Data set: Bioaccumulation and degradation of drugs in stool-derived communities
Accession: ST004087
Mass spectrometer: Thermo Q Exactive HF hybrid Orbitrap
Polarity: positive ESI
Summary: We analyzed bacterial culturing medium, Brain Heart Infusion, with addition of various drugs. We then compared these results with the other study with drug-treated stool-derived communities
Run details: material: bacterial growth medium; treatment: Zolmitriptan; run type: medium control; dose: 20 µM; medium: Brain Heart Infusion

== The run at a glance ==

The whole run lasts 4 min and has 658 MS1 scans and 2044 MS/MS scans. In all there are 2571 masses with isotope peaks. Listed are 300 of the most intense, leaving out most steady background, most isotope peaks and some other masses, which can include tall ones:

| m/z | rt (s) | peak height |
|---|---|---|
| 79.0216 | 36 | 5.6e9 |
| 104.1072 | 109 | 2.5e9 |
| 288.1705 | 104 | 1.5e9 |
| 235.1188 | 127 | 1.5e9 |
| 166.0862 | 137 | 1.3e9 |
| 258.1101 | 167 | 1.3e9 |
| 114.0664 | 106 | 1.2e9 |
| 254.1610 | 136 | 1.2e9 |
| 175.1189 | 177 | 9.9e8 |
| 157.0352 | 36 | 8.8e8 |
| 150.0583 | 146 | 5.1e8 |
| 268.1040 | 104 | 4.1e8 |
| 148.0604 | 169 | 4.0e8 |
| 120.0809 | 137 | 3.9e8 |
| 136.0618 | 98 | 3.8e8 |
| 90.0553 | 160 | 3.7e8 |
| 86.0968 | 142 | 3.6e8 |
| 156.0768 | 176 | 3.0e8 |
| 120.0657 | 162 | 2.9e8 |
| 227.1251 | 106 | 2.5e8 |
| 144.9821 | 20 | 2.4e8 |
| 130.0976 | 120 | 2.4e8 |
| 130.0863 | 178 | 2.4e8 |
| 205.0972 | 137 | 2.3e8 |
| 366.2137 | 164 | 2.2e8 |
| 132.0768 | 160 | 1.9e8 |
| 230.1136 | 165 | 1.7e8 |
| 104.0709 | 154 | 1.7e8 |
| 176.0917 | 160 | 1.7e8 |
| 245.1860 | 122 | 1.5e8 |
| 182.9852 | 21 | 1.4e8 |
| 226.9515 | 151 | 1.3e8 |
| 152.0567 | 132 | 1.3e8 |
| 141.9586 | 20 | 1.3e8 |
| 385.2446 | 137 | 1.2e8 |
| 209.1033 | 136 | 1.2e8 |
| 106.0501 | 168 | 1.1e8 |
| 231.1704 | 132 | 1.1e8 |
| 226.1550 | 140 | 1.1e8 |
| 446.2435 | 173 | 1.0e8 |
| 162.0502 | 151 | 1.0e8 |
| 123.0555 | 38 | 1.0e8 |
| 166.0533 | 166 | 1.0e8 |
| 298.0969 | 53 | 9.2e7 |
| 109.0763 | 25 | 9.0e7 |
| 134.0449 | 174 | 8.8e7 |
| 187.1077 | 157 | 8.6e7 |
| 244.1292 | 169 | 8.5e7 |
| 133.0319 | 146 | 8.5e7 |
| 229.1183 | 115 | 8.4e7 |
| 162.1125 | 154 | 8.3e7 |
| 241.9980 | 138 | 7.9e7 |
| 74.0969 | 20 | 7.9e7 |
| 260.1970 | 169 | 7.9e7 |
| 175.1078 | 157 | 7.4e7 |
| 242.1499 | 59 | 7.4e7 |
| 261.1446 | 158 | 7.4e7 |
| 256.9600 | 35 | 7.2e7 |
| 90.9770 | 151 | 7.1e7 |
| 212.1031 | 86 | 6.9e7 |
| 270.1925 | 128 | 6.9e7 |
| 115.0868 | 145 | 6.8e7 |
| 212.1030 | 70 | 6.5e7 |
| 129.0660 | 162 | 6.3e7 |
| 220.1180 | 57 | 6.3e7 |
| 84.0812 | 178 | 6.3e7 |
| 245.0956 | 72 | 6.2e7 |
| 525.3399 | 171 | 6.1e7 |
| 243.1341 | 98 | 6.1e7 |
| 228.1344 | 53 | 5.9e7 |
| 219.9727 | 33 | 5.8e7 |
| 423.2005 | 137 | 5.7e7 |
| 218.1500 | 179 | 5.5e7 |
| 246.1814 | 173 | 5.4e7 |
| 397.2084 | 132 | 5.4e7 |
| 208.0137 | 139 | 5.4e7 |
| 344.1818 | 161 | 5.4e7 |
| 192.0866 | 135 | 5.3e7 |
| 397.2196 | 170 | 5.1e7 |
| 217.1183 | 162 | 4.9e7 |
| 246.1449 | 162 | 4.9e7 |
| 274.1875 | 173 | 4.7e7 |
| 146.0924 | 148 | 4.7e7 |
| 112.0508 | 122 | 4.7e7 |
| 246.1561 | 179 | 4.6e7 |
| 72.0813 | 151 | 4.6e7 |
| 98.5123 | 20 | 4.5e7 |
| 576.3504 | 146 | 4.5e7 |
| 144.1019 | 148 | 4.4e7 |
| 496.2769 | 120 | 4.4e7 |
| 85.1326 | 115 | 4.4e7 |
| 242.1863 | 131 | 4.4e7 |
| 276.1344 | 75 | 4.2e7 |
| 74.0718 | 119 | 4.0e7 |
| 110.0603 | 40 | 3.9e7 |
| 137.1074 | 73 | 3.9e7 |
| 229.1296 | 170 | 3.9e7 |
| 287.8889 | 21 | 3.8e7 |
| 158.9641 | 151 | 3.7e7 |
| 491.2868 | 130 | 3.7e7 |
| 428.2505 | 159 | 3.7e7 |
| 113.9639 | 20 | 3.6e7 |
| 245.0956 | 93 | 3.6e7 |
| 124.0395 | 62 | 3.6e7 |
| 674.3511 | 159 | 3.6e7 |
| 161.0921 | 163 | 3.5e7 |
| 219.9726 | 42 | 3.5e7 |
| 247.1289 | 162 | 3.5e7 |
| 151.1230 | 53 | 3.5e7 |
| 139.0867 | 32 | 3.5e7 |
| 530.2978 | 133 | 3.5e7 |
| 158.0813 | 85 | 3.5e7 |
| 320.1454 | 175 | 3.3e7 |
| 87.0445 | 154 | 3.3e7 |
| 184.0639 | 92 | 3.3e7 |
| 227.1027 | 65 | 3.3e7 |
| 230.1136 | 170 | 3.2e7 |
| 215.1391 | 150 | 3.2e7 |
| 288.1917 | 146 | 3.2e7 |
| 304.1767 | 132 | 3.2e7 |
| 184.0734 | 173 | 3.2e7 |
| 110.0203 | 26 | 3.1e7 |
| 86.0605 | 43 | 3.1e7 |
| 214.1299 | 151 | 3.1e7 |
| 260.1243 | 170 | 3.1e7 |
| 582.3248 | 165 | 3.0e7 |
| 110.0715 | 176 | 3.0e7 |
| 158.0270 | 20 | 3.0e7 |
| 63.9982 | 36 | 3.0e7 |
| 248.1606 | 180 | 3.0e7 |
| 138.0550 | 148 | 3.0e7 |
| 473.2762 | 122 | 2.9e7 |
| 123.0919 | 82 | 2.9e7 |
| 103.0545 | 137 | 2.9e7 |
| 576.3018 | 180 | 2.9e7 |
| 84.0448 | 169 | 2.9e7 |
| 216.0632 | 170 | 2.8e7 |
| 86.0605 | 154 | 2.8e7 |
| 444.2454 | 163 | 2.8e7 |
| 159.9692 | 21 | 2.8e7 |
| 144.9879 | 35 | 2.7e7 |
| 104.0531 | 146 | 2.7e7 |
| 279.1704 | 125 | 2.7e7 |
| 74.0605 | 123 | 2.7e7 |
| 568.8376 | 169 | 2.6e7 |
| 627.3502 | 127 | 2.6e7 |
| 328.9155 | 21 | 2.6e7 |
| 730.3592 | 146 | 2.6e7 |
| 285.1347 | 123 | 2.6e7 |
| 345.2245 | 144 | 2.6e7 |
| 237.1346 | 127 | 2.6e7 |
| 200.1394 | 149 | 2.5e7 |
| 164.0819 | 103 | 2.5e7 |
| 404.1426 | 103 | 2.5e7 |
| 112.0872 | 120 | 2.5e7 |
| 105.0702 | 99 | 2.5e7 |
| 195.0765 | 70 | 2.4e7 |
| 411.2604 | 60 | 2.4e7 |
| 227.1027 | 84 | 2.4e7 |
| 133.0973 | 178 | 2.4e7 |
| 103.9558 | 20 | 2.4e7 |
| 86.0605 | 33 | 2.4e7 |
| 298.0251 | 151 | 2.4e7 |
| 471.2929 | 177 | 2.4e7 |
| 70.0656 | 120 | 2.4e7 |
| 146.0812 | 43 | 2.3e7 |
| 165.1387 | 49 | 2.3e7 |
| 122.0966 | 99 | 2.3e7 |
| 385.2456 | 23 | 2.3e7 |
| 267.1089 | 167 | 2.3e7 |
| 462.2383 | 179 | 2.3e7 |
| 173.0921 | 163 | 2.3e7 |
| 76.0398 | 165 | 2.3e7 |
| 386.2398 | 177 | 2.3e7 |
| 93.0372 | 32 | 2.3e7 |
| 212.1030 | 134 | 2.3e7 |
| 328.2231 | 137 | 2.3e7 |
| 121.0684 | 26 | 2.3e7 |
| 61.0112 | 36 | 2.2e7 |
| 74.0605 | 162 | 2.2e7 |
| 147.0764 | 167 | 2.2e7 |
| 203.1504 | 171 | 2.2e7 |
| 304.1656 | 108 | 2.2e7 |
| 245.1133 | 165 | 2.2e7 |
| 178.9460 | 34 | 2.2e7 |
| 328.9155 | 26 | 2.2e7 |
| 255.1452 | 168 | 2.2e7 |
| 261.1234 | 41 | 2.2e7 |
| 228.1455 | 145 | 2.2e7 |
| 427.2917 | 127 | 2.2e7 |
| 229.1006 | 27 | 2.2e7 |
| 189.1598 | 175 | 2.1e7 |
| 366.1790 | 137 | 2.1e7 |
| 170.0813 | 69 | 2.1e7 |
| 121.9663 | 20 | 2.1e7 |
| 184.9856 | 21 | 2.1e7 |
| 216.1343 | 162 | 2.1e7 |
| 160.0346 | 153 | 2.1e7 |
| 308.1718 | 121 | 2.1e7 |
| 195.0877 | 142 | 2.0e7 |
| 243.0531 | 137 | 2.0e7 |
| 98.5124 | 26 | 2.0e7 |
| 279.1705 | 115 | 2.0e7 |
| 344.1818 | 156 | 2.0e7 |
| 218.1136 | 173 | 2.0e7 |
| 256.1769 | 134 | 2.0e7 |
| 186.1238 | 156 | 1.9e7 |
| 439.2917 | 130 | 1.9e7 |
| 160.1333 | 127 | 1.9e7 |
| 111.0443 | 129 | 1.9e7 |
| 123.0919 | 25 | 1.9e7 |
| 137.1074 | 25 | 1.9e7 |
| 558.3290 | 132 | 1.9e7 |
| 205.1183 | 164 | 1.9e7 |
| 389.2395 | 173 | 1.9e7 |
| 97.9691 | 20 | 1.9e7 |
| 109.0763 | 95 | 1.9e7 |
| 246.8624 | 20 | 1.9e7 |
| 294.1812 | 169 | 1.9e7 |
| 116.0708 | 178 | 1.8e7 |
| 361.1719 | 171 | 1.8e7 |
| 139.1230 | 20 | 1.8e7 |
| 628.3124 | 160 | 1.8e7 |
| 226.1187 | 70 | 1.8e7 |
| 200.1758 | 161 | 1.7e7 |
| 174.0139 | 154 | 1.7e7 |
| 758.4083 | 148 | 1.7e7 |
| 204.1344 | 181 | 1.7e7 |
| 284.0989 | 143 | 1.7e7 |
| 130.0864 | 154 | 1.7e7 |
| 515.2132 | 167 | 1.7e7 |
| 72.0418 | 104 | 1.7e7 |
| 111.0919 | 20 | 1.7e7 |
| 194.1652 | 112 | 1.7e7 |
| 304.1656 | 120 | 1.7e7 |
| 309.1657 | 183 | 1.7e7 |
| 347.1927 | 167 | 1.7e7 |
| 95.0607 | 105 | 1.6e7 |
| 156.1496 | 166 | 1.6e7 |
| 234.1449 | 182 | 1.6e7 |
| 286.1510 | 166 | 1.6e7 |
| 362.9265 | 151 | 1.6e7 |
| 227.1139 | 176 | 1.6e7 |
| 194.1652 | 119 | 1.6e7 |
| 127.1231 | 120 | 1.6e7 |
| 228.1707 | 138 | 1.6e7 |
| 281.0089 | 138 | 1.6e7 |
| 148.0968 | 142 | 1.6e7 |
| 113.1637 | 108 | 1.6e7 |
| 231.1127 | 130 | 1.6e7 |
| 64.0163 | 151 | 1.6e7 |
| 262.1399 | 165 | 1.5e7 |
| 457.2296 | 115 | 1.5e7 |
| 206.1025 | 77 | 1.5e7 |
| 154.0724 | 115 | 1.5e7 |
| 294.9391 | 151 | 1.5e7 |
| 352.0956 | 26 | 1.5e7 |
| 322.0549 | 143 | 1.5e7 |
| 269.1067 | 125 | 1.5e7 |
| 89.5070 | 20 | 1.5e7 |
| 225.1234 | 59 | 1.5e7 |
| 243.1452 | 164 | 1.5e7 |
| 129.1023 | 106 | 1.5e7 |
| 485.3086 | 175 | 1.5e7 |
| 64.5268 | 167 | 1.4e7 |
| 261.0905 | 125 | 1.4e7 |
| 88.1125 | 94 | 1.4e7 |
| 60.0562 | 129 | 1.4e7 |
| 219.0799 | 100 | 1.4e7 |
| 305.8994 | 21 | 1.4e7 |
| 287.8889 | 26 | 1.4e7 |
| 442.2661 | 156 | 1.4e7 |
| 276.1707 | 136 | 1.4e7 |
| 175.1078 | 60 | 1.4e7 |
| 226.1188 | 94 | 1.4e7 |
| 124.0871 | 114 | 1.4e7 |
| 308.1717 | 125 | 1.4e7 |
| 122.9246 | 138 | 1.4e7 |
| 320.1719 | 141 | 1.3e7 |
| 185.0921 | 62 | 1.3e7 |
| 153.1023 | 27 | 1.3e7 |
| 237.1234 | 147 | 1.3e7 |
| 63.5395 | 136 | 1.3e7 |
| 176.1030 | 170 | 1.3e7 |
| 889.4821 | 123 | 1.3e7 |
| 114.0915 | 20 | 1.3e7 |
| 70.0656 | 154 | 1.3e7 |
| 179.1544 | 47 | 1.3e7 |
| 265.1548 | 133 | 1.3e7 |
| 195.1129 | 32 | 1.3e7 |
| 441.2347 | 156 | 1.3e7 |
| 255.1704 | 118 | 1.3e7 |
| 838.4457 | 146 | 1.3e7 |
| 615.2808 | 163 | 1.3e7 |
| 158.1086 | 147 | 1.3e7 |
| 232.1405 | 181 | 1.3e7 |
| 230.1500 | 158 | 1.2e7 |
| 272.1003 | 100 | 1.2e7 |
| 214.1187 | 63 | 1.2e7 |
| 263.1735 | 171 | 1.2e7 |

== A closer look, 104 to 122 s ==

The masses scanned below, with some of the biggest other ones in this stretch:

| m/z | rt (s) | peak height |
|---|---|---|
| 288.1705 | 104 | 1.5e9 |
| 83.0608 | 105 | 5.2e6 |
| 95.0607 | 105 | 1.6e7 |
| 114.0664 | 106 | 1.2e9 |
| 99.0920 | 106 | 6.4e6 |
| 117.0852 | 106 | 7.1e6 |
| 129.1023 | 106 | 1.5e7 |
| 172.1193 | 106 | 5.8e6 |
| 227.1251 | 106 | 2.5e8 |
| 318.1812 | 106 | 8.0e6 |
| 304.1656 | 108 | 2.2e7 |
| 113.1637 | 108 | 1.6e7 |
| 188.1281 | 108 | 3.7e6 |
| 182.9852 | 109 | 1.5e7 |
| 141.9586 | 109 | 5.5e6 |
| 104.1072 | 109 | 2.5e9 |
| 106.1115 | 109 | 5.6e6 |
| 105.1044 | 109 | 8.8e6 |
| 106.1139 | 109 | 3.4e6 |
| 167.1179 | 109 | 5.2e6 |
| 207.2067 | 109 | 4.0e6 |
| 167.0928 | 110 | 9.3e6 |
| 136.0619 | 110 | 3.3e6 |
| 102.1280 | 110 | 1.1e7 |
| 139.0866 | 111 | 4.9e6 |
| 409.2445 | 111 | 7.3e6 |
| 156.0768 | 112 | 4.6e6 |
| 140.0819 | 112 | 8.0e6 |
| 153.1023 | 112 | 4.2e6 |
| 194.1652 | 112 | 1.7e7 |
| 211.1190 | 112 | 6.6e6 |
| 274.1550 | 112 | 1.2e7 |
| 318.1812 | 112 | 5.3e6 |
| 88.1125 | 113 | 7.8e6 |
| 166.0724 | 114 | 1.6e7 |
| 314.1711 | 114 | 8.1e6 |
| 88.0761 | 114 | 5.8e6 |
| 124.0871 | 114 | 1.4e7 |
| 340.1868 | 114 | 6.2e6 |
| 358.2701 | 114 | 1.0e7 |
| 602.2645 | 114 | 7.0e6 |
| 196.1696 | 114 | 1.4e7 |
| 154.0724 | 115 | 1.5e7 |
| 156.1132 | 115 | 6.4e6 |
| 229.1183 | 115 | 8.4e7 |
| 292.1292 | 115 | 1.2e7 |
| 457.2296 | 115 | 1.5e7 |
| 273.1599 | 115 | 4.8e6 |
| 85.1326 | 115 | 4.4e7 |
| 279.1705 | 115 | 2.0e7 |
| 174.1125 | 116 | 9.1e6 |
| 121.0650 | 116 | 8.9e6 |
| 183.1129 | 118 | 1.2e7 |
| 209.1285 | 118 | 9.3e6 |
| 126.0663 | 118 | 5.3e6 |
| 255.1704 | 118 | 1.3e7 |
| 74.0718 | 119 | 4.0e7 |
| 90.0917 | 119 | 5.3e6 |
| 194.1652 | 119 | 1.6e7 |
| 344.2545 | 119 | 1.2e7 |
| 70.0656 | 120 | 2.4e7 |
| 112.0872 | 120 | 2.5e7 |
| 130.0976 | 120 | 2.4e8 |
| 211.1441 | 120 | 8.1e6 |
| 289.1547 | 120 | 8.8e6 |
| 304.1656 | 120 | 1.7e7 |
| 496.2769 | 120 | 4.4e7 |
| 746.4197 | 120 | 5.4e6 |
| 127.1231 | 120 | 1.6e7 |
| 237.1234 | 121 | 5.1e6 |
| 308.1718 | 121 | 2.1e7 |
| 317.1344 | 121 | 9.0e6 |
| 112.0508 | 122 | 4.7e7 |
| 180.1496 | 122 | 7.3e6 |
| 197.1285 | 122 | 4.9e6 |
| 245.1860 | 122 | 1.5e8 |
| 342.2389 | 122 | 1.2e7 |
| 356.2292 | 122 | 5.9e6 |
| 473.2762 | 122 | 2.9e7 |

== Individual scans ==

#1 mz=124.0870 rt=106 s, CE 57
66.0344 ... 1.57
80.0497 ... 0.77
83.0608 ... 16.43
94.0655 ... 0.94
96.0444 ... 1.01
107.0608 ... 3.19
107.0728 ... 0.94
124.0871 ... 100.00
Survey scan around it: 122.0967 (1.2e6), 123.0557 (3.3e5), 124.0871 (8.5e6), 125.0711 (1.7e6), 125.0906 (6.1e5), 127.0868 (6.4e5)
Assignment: The ion is C6H10N3+.
Annotated peaks:
  m/z 66.0344 C4H4N+ loss of C2H6N2
  m/z 80.0497 C5H6N+ loss of CH4N2
  m/z 83.0608 C4H7N2+ loss of C2H3N
  m/z 107.0608 C6H7N2+ loss of NH3
  m/z 124.0871 C6H10N3+ precursor

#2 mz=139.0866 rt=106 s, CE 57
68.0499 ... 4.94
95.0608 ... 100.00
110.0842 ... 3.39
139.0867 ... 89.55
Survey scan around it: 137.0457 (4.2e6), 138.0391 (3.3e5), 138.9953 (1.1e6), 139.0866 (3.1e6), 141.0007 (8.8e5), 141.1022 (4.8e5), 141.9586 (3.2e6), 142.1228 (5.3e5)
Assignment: The ion is C7H11N2O+.
Annotated peaks:
  m/z 68.0499 C4H6N+ loss of C3H5NO
  m/z 95.0608 C5H7N2+ loss of C2H4O
  m/z 139.0867 C7H11N2O+ precursor

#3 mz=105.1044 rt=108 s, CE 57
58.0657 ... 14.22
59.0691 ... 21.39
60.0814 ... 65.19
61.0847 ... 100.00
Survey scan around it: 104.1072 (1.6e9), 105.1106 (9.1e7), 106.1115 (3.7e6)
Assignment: Fragments with one fitting formula: 60.0814 C3H10N+, 58.0657 C3H8N+. No formula scored well. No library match. The spectrum may be mixed.

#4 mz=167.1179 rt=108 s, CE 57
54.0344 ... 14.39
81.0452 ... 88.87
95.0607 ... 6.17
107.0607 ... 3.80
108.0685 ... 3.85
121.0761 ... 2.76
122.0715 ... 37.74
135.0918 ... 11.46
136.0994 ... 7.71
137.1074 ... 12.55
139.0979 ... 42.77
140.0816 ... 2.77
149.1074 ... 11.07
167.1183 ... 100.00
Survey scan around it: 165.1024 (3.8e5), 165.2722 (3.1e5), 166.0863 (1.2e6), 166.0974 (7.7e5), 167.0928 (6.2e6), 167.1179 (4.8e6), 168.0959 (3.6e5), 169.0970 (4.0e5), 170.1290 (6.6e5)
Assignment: Ion C9H15N2O+, likely [M+H]+ of C9H14N2O; structure open. The spectrum may be mixed.
Annotated peaks:
  m/z 54.0344 C3H4N+
  m/z 81.0452 C4H5N2+ loss of C5H10O
  m/z 95.0607 C5H7N2+ loss of C4H8O
  m/z 107.0607 C6H7N2+ loss of C3H8O
  m/z 135.0918 C8H11N2+ loss of CH4O
  m/z 137.1074 C8H13N2+ loss of CH2O
  m/z 149.1074 C9H13N2+ loss of H2O
  m/z 167.1183 C9H15N2O+ precursor

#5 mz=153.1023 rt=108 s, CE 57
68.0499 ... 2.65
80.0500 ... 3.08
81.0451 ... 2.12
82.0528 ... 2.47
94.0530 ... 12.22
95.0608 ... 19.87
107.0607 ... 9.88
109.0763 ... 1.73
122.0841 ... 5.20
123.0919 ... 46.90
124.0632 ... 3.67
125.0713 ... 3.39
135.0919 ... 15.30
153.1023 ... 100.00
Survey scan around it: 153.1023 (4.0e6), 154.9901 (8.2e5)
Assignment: The ion is C8H13N2O+.
Annotated peaks:
  m/z 68.0499 C4H6N+ loss of C4H7NO
  m/z 80.0500 C5H6N+ loss of C3H7NO
  m/z 81.0451 C4H5N2+ loss of C4H8O
  m/z 94.0530 C5H6N2+•
  m/z 95.0608 C5H7N2+ loss of C3H6O
  m/z 107.0607 C6H7N2+ loss of C2H6O
  m/z 122.0841 C7H10N2+•
  m/z 123.0919 C7H11N2+ loss of CH2O
  m/z 125.0713 C6H9N2O+ loss of C2H4
  m/z 135.0919 C8H11N2+ loss of H2O
  m/z 153.1023 C8H13N2O+ precursor

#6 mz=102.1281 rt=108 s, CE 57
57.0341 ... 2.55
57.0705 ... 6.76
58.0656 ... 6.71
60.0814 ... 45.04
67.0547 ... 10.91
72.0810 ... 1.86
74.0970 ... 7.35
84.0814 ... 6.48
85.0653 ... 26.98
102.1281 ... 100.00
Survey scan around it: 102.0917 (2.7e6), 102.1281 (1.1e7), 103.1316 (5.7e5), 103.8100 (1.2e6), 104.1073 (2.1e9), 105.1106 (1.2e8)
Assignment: The ion is C6H16N+.
Annotated peaks:
  m/z 57.0705 C4H9+ loss of C2H7N
  m/z 58.0656 C3H8N+ loss of C3H8
  m/z 60.0814 C3H10N+ loss of C3H6
  m/z 72.0810 C4H10N+ loss of C2H6
  m/z 74.0970 C4H12N+ loss of C2H4
  m/z 102.1281 C6H16N+ precursor

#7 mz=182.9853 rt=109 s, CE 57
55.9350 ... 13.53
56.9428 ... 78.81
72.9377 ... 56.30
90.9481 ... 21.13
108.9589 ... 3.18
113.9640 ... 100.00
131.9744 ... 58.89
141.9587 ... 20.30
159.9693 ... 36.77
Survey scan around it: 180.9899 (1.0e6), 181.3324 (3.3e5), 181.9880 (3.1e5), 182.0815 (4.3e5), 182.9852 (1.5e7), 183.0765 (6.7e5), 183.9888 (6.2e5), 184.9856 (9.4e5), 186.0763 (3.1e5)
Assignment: Reads as inorganic or metal-containing ion.

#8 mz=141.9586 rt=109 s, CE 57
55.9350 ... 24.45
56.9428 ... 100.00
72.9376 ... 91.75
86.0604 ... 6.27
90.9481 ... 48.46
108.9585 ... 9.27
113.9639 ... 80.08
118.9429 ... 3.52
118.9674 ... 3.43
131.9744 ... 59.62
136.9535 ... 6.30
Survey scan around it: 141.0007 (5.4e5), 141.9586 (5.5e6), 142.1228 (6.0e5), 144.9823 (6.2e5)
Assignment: Reads as inorganic or metal-containing ion.

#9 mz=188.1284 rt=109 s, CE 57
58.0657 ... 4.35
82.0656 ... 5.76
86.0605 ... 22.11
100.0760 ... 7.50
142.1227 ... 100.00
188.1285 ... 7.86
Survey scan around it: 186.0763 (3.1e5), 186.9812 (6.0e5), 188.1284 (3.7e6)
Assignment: [M+H]+ of C9H17NO3; probably 4-methyl-2-(2-oxopropylamino)pentanoic acid, CC(=O)CNC(CC(C)C)C(=O)O or a near isomer.
Annotated peaks:
  m/z 58.0657 C3H8N+
  m/z 82.0656 C5H8N+
  m/z 86.0605 C4H8NO+
  m/z 100.0760 C5H10NO+ loss of C4H8O2
  m/z 142.1227 C8H16NO+ loss of CH2O2
  m/z 188.1285 C9H18NO3+ precursor

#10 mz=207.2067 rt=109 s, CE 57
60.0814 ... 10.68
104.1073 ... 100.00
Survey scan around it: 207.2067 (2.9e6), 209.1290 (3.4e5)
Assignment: Ion formula probably C10H27N2O2+.
Annotated peaks:
  m/z 60.0814 C3H10N+
  m/z 104.1073 C5H14NO+

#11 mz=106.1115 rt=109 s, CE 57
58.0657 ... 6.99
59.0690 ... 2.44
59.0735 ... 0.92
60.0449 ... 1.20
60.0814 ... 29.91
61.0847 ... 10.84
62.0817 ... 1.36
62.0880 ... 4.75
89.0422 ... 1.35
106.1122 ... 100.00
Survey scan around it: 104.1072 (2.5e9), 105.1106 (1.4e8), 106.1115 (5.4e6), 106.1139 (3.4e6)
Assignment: Fragments with one fitting formula: 60.0814 C3H10N+. No formula scored well. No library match.

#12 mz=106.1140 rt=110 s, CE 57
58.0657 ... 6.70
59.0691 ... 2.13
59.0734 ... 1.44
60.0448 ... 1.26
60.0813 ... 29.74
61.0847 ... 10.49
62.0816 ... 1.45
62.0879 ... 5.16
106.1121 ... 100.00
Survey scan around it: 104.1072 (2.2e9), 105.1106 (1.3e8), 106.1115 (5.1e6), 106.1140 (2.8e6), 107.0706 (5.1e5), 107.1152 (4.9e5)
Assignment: No formula scored well. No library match.

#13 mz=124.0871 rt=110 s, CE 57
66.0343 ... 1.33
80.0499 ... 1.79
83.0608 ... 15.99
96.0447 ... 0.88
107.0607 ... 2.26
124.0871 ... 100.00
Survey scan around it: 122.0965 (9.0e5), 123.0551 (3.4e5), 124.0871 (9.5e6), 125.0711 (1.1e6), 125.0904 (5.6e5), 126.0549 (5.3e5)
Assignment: The ion is C6H10N3+.
Annotated peaks:
  m/z 66.0343 C4H4N+ loss of C2H6N2
  m/z 80.0499 C5H6N+ loss of CH4N2
  m/z 83.0608 C4H7N2+ loss of C2H3N
  m/z 107.0607 C6H7N2+ loss of NH3
  m/z 124.0871 C6H10N3+ precursor

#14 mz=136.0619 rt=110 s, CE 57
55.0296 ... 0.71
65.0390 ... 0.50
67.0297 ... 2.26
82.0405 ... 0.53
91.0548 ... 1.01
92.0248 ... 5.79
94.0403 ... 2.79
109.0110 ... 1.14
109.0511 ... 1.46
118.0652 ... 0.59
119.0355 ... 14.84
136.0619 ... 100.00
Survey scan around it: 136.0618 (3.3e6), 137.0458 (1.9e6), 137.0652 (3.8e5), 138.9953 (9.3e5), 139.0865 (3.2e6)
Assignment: The ion is C5H6N5+.
Annotated peaks:
  m/z 55.0296 C2H3N2+ loss of C3H3N3
  m/z 67.0297 C3H3N2+ loss of C2H3N3
  m/z 92.0248 C4H2N3+ loss of CH4N2
  m/z 94.0403 C4H4N3+ loss of CH2N2
  m/z 109.0511 C4H5N4+ loss of HCN
  m/z 119.0355 C5H3N4+ loss of NH3
  m/z 136.0619 C5H6N5+ precursor

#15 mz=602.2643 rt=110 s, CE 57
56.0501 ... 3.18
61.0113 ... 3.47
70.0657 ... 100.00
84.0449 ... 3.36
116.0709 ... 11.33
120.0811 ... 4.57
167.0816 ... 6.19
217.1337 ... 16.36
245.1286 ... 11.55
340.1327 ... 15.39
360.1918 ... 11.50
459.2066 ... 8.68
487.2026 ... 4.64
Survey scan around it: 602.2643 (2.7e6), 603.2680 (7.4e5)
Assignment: Ion C29H40N5O7S+, likely [M+H]+ of C29H39N5O7S; structure open.
Structure candidates for C29H39N5O7S [M+H]+, most likely first:
  CSCCC(NC(=O)C1CCC(=O)N1)C(=O)N1CCCC1C(=O)NC(Cc1ccccc1)C(=O)N1CCCC1C(=O)O (in silico) (21%)
  other (79%)
Annotated peaks:
  m/z 70.0657 C4H8N+
  m/z 116.0709 C5H10NO2+
  m/z 120.0811 C8H10N+
  m/z 167.0816 C8H11N2O2+
  m/z 217.1337 C13H17N2O+
  m/z 245.1286 C14H17N2O2+
  m/z 340.1327 C15H22N3O4S+
  m/z 459.2066 C23H31N4O4S+
  m/z 487.2026 C24H31N4O5S+

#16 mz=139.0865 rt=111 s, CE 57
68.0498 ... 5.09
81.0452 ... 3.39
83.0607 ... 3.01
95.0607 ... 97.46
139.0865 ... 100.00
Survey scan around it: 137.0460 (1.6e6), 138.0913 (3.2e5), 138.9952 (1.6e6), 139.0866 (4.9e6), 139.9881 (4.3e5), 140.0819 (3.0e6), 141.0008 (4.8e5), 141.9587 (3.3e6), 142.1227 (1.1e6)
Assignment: The ion is C7H11N2O+.
Annotated peaks:
  m/z 68.0498 C4H6N+ loss of C3H5NO
  m/z 95.0607 C5H7N2+ loss of C2H4O
  m/z 139.0865 C7H11N2O+ precursor

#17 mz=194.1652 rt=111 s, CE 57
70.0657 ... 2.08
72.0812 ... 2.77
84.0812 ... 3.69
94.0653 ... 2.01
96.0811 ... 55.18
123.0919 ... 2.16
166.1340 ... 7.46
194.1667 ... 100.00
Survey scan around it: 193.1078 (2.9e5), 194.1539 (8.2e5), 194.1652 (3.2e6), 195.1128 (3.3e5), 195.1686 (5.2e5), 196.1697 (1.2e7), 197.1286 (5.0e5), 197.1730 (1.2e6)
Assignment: The ion is C11H20N3+.
Annotated peaks:
  m/z 72.0812 C4H10N+
  m/z 84.0812 C5H10N+
  m/z 96.0811 C6H10N+ loss of C5H10N2
  m/z 166.1340 C9H16N3+ loss of C2H4
  m/z 194.1667 C11H20N3+ precursor

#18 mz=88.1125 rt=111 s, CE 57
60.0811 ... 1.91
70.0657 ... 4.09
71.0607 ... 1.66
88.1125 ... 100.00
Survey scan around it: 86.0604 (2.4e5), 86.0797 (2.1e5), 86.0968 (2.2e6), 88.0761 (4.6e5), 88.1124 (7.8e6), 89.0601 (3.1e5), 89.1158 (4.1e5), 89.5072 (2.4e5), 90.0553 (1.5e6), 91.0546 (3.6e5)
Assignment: Ion C5H14N+, likely [M+H]+ of C5H13N; structure open.

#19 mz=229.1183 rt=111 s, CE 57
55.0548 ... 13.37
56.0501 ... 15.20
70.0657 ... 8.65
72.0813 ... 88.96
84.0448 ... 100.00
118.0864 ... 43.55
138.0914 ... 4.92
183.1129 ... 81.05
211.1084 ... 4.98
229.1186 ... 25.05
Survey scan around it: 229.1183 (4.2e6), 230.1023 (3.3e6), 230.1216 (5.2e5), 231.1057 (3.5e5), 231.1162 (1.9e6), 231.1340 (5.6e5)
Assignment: The ion is C10H17N2O4+. Likely class: Carboxylic acids and derivatives.
Annotated peaks:
  m/z 55.0548 C4H7+
  m/z 56.0501 C3H6N+
  m/z 70.0657 C4H8N+
  m/z 72.0813 C4H10N+
  m/z 84.0448 C4H6NO+
  m/z 118.0864 C5H12NO2+
  m/z 138.0914 C8H12NO+ loss of C2H5NO3
  m/z 183.1129 C9H15N2O2+ loss of CH2O2
  m/z 211.1084 C10H15N2O3+ loss of H2O
  m/z 229.1186 C10H17N2O4+ precursor

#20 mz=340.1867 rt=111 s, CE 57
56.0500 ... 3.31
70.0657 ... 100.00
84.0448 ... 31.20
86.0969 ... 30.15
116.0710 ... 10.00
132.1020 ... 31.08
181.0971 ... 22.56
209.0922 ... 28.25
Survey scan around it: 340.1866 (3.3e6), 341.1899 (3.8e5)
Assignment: [M+H]+ of C16H25N3O5; a weak lead is CCC(C)C(NC(=O)C1CCC(=O)N1)C(=O)N1CCCC1C(=O)O or something close to it.
Structure candidates for C16H25N3O5 [M+H]+, most likely first:
  CCC(C)C(NC(=O)C1CCC(=O)N1)C(=O)N1CCCC1C(=O)O (6%)
  CC(C)CC(NC(=O)C1CCCN1C(=O)C1CCC(=O)N1)C(=O)O (in silico) (3%)
  CCC(C)C(NC(=O)C1CCCN1C(=O)C1CCC(=O)N1)C(=O)O (in silico) (3%)
  other (88%)
Annotated peaks:
  m/z 70.0657 C4H8N+
  m/z 84.0448 C4H6NO+
  m/z 86.0969 C5H12N+
  m/z 116.0710 C5H10NO2+
  m/z 132.1020 C6H14NO2+
  m/z 181.0971 C9H13N2O2+
  m/z 209.0922 C10H13N2O3+

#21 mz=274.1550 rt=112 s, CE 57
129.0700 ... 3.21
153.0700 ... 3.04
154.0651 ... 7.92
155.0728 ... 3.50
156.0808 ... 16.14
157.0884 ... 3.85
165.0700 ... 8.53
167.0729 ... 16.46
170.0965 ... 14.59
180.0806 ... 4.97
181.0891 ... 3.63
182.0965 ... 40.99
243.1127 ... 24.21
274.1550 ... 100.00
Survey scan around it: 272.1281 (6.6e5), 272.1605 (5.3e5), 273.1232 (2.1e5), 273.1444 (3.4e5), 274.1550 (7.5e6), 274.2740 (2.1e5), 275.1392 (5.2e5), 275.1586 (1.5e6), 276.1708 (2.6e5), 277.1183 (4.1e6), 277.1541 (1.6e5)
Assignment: [M+H]+ of C15H19N3O2, probably CNCCc1c[nH]c2ccc(CC3COC(=O)N3)cc12.
Structure candidates for C15H19N3O2 [M+H]+, most likely first:
  CNCCc1c[nH]c2ccc(CC3COC(=O)N3)cc12 (75%)
  other (25%)
Annotated peaks:
  m/z 129.0700 C10H9+
  m/z 153.0700 C12H9+
  m/z 154.0651 C11H8N+
  m/z 156.0808 C11H10N+
  m/z 165.0700 C13H9+
  m/z 167.0729 C12H9N+•
  m/z 170.0965 C12H12N+
  m/z 180.0806 C13H10N+
  m/z 182.0965 C13H12N+ loss of C2H8N2O2
  m/z 243.1127 C14H15N2O2+ loss of CH5N
  m/z 274.1550 C15H20N3O2+ precursor

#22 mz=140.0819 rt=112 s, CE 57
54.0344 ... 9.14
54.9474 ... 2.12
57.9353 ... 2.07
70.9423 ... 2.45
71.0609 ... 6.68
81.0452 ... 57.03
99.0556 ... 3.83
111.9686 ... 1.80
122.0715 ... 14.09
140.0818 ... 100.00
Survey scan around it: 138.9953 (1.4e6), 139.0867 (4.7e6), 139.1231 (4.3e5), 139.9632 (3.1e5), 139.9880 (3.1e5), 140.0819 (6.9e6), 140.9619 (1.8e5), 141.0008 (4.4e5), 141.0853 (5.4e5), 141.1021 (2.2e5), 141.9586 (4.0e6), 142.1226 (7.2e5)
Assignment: [M+H]+ of C6H9N3O, probably 4-Amino-5-hydroxymethyl-2-methylpyrimidine, Cc1ncc(CO)c(=N)[nH]1.
Structure candidates for C6H9N3O [M+H]+, most likely first:
  4-Amino-5-hydroxymethyl-2-methylpyrimidine, Cc1ncc(CO)c(=N)[nH]1 (72%)
  other (28%)
Annotated peaks:
  m/z 54.0344 C3H4N+ loss of C3H6N2O
  m/z 71.0609 C3H7N2+ loss of C3H3NO
  m/z 81.0452 C4H5N2+ loss of C2H5NO
  m/z 99.0556 C4H7N2O+ loss of C2H3N
  m/z 122.0715 C6H8N3+ loss of H2O
  m/z 140.0818 C6H10N3O+ precursor

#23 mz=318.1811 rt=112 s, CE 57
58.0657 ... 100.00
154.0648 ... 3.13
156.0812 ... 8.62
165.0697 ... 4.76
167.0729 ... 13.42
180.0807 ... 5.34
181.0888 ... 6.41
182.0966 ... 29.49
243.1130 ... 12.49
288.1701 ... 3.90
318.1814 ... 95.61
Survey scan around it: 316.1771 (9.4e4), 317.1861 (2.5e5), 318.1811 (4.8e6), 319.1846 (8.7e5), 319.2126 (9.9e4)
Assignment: Ion C17H24N3O3+, likely [M+H]+ of C17H23N3O3; structure open. Likely class: Indoles and derivatives.
Structure candidates, most likely first:
  C[N+](C)(CO)CCc1c[nH]c2ccc(CC3COC(=O)N3)cc12 as [M]+ (10%)
  CN(C)CCc1cn(CO)c2ccc(CC3COC(=O)N3)cc12 as [M+H]+ (6%)
  CN(C)CCc1c[nH]c2ccc(CC3COC(=O)N3CO)cc12 as [M+H]+ (in silico) (5%)
  other (79%)
Annotated peaks:
  m/z 58.0657 C3H8N+
  m/z 156.0812 C11H10N+
  m/z 165.0697 C13H9+
  m/z 167.0729 C12H9N+•
  m/z 182.0966 C13H12N+
  m/z 243.1130 C14H15N2O2+ loss of C3H9NO
  m/z 318.1814 C17H24N3O3+ precursor

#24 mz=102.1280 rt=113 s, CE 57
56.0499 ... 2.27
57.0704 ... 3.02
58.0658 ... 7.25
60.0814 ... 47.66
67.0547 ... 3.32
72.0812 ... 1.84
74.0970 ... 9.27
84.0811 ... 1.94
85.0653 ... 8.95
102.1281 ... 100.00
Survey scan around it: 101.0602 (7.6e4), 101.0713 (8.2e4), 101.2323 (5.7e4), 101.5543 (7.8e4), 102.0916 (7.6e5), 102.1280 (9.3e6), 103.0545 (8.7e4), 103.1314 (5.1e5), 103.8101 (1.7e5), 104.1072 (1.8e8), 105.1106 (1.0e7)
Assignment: The ion is C6H16N+.
Annotated peaks:
  m/z 57.0704 C4H9+ loss of C2H7N
  m/z 58.0658 C3H8N+ loss of C3H8
  m/z 60.0814 C3H10N+ loss of C3H6
  m/z 74.0970 C4H12N+ loss of C2H4
  m/z 102.1281 C6H16N+ precursor

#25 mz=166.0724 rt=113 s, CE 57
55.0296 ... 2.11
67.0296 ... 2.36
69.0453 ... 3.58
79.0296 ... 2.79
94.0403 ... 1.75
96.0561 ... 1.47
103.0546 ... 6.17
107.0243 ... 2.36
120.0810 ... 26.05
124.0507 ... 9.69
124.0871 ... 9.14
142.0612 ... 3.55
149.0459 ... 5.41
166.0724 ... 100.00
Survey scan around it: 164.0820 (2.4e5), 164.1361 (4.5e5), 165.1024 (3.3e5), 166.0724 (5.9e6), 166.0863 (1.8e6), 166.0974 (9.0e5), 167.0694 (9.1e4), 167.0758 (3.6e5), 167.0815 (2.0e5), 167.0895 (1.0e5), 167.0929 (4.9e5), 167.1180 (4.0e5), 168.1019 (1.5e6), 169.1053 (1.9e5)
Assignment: The ion is C6H8N5O+.

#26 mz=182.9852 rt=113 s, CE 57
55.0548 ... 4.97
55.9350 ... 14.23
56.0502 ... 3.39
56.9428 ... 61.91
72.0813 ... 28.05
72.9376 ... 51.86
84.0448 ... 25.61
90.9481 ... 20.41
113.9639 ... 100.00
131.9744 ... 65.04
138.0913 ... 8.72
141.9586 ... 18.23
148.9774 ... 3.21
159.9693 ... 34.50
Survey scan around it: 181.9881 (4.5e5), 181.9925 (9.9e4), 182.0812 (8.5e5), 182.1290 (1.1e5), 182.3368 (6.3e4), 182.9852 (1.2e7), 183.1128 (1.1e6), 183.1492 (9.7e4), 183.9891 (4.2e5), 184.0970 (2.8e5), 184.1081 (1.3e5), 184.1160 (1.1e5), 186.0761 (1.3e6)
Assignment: Reads as inorganic or metal-containing ion.

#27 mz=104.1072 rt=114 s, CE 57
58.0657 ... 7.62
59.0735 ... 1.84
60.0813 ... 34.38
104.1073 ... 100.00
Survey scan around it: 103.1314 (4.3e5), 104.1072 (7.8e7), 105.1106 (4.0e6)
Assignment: C5H14NO, seen as [M]+; assigned to Choline, C[N+](C)(C)CCO.
Structure candidates for C5H14NO [M]+, most likely first:
  Choline, C[N+](C)(C)CCO (93%)
  other (7%)
Annotated peaks:
  m/z 58.0657 C3H8N+ dimethyliminium
  m/z 60.0813 C3H10N+ protonated trimethylamine
  m/z 104.1073 C5H14NO+ precursor

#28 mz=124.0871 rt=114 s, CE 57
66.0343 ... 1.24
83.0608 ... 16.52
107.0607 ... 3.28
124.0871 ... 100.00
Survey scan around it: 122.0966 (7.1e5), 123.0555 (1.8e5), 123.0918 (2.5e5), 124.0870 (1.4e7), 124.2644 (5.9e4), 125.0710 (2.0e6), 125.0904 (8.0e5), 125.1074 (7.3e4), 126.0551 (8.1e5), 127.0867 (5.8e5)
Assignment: The ion is C6H10N3+.
Annotated peaks:
  m/z 66.0343 C4H4N+ loss of C2H6N2
  m/z 83.0608 C4H7N2+ loss of C2H3N
  m/z 107.0607 C6H7N2+ loss of NH3
  m/z 124.0871 C6H10N3+ precursor

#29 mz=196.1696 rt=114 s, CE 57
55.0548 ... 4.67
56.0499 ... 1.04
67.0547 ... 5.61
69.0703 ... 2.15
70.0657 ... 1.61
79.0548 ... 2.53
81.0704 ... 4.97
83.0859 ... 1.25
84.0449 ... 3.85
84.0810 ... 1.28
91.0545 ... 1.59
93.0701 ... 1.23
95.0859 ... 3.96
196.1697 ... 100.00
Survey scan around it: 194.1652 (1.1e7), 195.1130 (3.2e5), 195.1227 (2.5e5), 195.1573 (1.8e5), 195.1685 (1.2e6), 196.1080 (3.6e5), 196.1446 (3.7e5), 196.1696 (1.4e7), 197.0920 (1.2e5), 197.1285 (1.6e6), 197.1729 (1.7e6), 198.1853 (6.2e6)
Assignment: Ion C12H22NO+, likely [M+H]+ of C12H21NO; structure open.
Structure candidates for C12H21NO [M+H]+, most likely first:
  5-[(E)-oct-1-enyl]pyrrolidin-2-one, CCCCCCC=CC1CCC(=O)N1 (16%)
  other (84%)
Annotated peaks:
  m/z 55.0548 C4H7+
  m/z 56.0499 C3H6N+
  m/z 67.0547 C5H7+
  m/z 69.0703 C5H9+
  m/z 70.0657 C4H8N+
  m/z 79.0548 C6H7+
  m/z 81.0704 C6H9+
  m/z 83.0859 C6H11+
  m/z 84.0449 C4H6NO+
  m/z 84.0810 C5H10N+
  m/z 91.0545 C7H7+
  m/z 93.0701 C7H9+
  m/z 95.0859 C7H11+
  m/z 196.1697 C12H22NO+ precursor

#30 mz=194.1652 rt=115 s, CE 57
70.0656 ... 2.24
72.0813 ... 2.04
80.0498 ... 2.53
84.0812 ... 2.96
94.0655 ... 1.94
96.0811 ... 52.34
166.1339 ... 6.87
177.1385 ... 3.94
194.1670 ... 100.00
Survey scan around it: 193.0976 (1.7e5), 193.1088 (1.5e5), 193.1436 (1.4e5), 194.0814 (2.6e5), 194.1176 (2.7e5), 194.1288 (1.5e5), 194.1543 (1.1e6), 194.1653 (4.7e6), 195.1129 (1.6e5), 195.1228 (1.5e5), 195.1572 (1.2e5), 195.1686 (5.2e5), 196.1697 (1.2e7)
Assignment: The ion is C11H20N3+.
Annotated peaks:
  m/z 70.0656 C4H8N+
  m/z 80.0498 C5H6N+
  m/z 84.0812 C5H10N+
  m/z 96.0811 C6H10N+ loss of C5H10N2
  m/z 166.1339 C9H16N3+ loss of C2H4
  m/z 177.1385 C11H17N2+ loss of NH3
  m/z 194.1670 C11H20N3+ precursor

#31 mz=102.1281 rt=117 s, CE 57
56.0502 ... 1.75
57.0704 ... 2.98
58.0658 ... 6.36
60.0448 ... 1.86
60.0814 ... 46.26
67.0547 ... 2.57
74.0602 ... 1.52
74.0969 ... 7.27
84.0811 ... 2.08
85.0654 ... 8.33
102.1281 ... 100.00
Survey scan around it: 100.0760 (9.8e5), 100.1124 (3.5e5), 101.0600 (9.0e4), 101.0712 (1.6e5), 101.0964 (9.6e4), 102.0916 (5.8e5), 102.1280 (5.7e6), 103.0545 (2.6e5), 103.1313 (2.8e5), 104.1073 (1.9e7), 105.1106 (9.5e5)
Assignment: The ion is C6H16N+. Likely class: Organonitrogen compounds.
Annotated peaks:
  m/z 57.0704 C4H9+ loss of C2H7N
  m/z 58.0658 C3H8N+ loss of C3H8
  m/z 60.0814 C3H10N+ loss of C3H6
  m/z 74.0969 C4H12N+ loss of C2H4
  m/z 102.1281 C6H16N+ precursor

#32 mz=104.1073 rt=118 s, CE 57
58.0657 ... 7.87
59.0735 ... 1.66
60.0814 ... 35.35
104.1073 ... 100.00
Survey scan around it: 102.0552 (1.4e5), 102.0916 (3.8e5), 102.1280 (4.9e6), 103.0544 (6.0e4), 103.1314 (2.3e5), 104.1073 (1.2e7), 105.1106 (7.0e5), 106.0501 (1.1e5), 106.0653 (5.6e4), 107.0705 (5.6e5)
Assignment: C5H14NO, seen as [M]+; assigned to Choline, C[N+](C)(C)CCO.
Structure candidates for C5H14NO [M]+, most likely first:
  Choline, C[N+](C)(C)CCO (93%)
  other (7%)
Annotated peaks:
  m/z 58.0657 C3H8N+ dimethyliminium
  m/z 60.0814 C3H10N+ protonated trimethylamine
  m/z 104.1073 C5H14NO+ precursor

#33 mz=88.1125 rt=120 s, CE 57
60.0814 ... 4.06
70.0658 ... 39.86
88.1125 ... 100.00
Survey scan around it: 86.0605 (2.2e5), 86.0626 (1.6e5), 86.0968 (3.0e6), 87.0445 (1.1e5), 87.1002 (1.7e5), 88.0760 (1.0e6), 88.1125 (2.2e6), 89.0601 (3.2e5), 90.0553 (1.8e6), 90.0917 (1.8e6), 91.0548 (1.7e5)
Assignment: Ion C5H14N+, likely [M+H]+ of C5H13N; structure open.

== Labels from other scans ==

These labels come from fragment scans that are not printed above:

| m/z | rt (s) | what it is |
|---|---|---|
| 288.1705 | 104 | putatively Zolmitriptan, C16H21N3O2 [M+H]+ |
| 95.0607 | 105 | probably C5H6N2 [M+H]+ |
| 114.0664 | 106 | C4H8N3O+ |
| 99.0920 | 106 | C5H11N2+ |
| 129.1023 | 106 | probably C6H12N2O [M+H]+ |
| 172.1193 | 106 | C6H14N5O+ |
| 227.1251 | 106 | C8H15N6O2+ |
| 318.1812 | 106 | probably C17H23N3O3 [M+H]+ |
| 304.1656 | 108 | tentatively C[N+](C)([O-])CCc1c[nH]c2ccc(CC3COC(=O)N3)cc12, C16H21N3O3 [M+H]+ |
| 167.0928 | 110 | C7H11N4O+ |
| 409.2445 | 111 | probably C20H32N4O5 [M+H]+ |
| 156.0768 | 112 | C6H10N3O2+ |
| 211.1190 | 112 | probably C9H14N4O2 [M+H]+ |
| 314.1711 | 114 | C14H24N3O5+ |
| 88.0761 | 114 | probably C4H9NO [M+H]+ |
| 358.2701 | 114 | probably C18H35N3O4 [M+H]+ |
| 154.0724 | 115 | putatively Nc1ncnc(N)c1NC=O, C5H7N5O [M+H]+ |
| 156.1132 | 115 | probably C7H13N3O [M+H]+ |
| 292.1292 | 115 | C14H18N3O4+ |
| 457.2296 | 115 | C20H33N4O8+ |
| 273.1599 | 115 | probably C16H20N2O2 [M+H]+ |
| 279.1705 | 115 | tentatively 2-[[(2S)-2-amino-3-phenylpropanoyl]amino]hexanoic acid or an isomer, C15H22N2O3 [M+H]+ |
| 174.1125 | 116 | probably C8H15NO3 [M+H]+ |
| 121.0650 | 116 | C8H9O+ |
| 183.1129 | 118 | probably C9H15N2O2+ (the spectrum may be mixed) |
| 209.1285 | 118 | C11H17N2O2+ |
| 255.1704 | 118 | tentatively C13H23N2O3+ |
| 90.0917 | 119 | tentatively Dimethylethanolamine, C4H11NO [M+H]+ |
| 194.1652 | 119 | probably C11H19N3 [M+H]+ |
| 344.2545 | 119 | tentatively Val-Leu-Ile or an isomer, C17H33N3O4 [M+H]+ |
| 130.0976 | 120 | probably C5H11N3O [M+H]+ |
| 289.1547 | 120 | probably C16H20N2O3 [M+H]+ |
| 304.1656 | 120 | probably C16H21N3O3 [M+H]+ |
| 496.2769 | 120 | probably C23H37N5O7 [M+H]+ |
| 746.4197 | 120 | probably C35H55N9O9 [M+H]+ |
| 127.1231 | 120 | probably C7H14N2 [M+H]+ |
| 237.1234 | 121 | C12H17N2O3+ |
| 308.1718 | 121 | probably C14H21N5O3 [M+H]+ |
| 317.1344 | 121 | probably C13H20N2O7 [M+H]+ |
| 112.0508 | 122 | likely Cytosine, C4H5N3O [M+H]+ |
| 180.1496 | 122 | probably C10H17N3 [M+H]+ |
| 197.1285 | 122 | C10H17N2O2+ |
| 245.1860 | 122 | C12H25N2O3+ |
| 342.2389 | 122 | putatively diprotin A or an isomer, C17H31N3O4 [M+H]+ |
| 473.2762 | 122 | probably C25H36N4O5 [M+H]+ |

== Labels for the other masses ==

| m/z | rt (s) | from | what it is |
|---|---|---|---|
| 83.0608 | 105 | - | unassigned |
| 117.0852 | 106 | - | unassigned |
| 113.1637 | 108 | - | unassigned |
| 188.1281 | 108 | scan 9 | likely 4-methyl-2-(2-oxopropylamino)pentanoic acid or an isomer, C9H17NO3 [M+H]+ |
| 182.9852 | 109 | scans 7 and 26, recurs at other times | probably an inorganic or metal-containing ion (perhaps background, or a peak's tail) |
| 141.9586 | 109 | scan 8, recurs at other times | probably an inorganic or metal-containing ion (perhaps background, or a peak's tail) |
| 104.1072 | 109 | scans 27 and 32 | Choline, C5H14NO [M]+ |
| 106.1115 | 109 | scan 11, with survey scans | probably an isotope peak of 104.1072 |
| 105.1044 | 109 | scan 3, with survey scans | probably an isotope peak of 104.1072 |
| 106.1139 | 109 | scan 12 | unassigned |
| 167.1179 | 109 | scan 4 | probably C9H14N2O [M+H]+ (the spectrum may be mixed) |
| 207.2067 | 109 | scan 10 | tentatively C10H27N2O2+ |
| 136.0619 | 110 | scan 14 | C5H6N5+ |
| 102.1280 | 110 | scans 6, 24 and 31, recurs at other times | C6H16N+ (perhaps background, or a peak's tail) |
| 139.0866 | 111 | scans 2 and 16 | C7H11N2O+ |
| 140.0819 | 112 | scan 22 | likely 4-Amino-5-hydroxymethyl-2-methylpyrimidine, C6H9N3O [M+H]+ |
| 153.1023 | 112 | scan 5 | C8H13N2O+ |
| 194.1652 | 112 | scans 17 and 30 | C11H20N3+ |
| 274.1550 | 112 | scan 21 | likely CNCCc1c[nH]c2ccc(CC3COC(=O)N3)cc12, C15H19N3O2 [M+H]+ |
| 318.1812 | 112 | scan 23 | probably C17H23N3O3 [M+H]+ |
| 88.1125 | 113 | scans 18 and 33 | probably C5H13N [M+H]+ |
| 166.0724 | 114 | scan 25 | probably C6H8N5O+ |
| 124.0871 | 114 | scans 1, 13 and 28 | C6H10N3+ |
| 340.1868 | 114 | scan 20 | tentatively CCC(C)C(NC(=O)C1CCC(=O)N1)C(=O)N1CCCC1C(=O)O or an isomer, C16H25N3O5 [M+H]+ |
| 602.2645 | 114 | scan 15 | probably C29H39N5O7S [M+H]+ |
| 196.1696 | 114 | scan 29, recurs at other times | probably C12H21NO [M+H]+ (perhaps background, or a peak's tail) |
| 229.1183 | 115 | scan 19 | C10H17N2O4+ |
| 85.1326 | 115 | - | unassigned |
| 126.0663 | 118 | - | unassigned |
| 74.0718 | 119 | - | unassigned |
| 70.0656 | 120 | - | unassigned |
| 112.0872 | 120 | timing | probably [M+H-H2O]+ of the molecule that gives 130.0976 (C5H11N3O) |
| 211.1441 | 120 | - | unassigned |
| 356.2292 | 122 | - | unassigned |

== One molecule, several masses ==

- At 120 s, 2 masses probably come from one molecule, C5H11N3O: 130.0976 [M+H]+ and 112.0872 [M+H-H2O]+.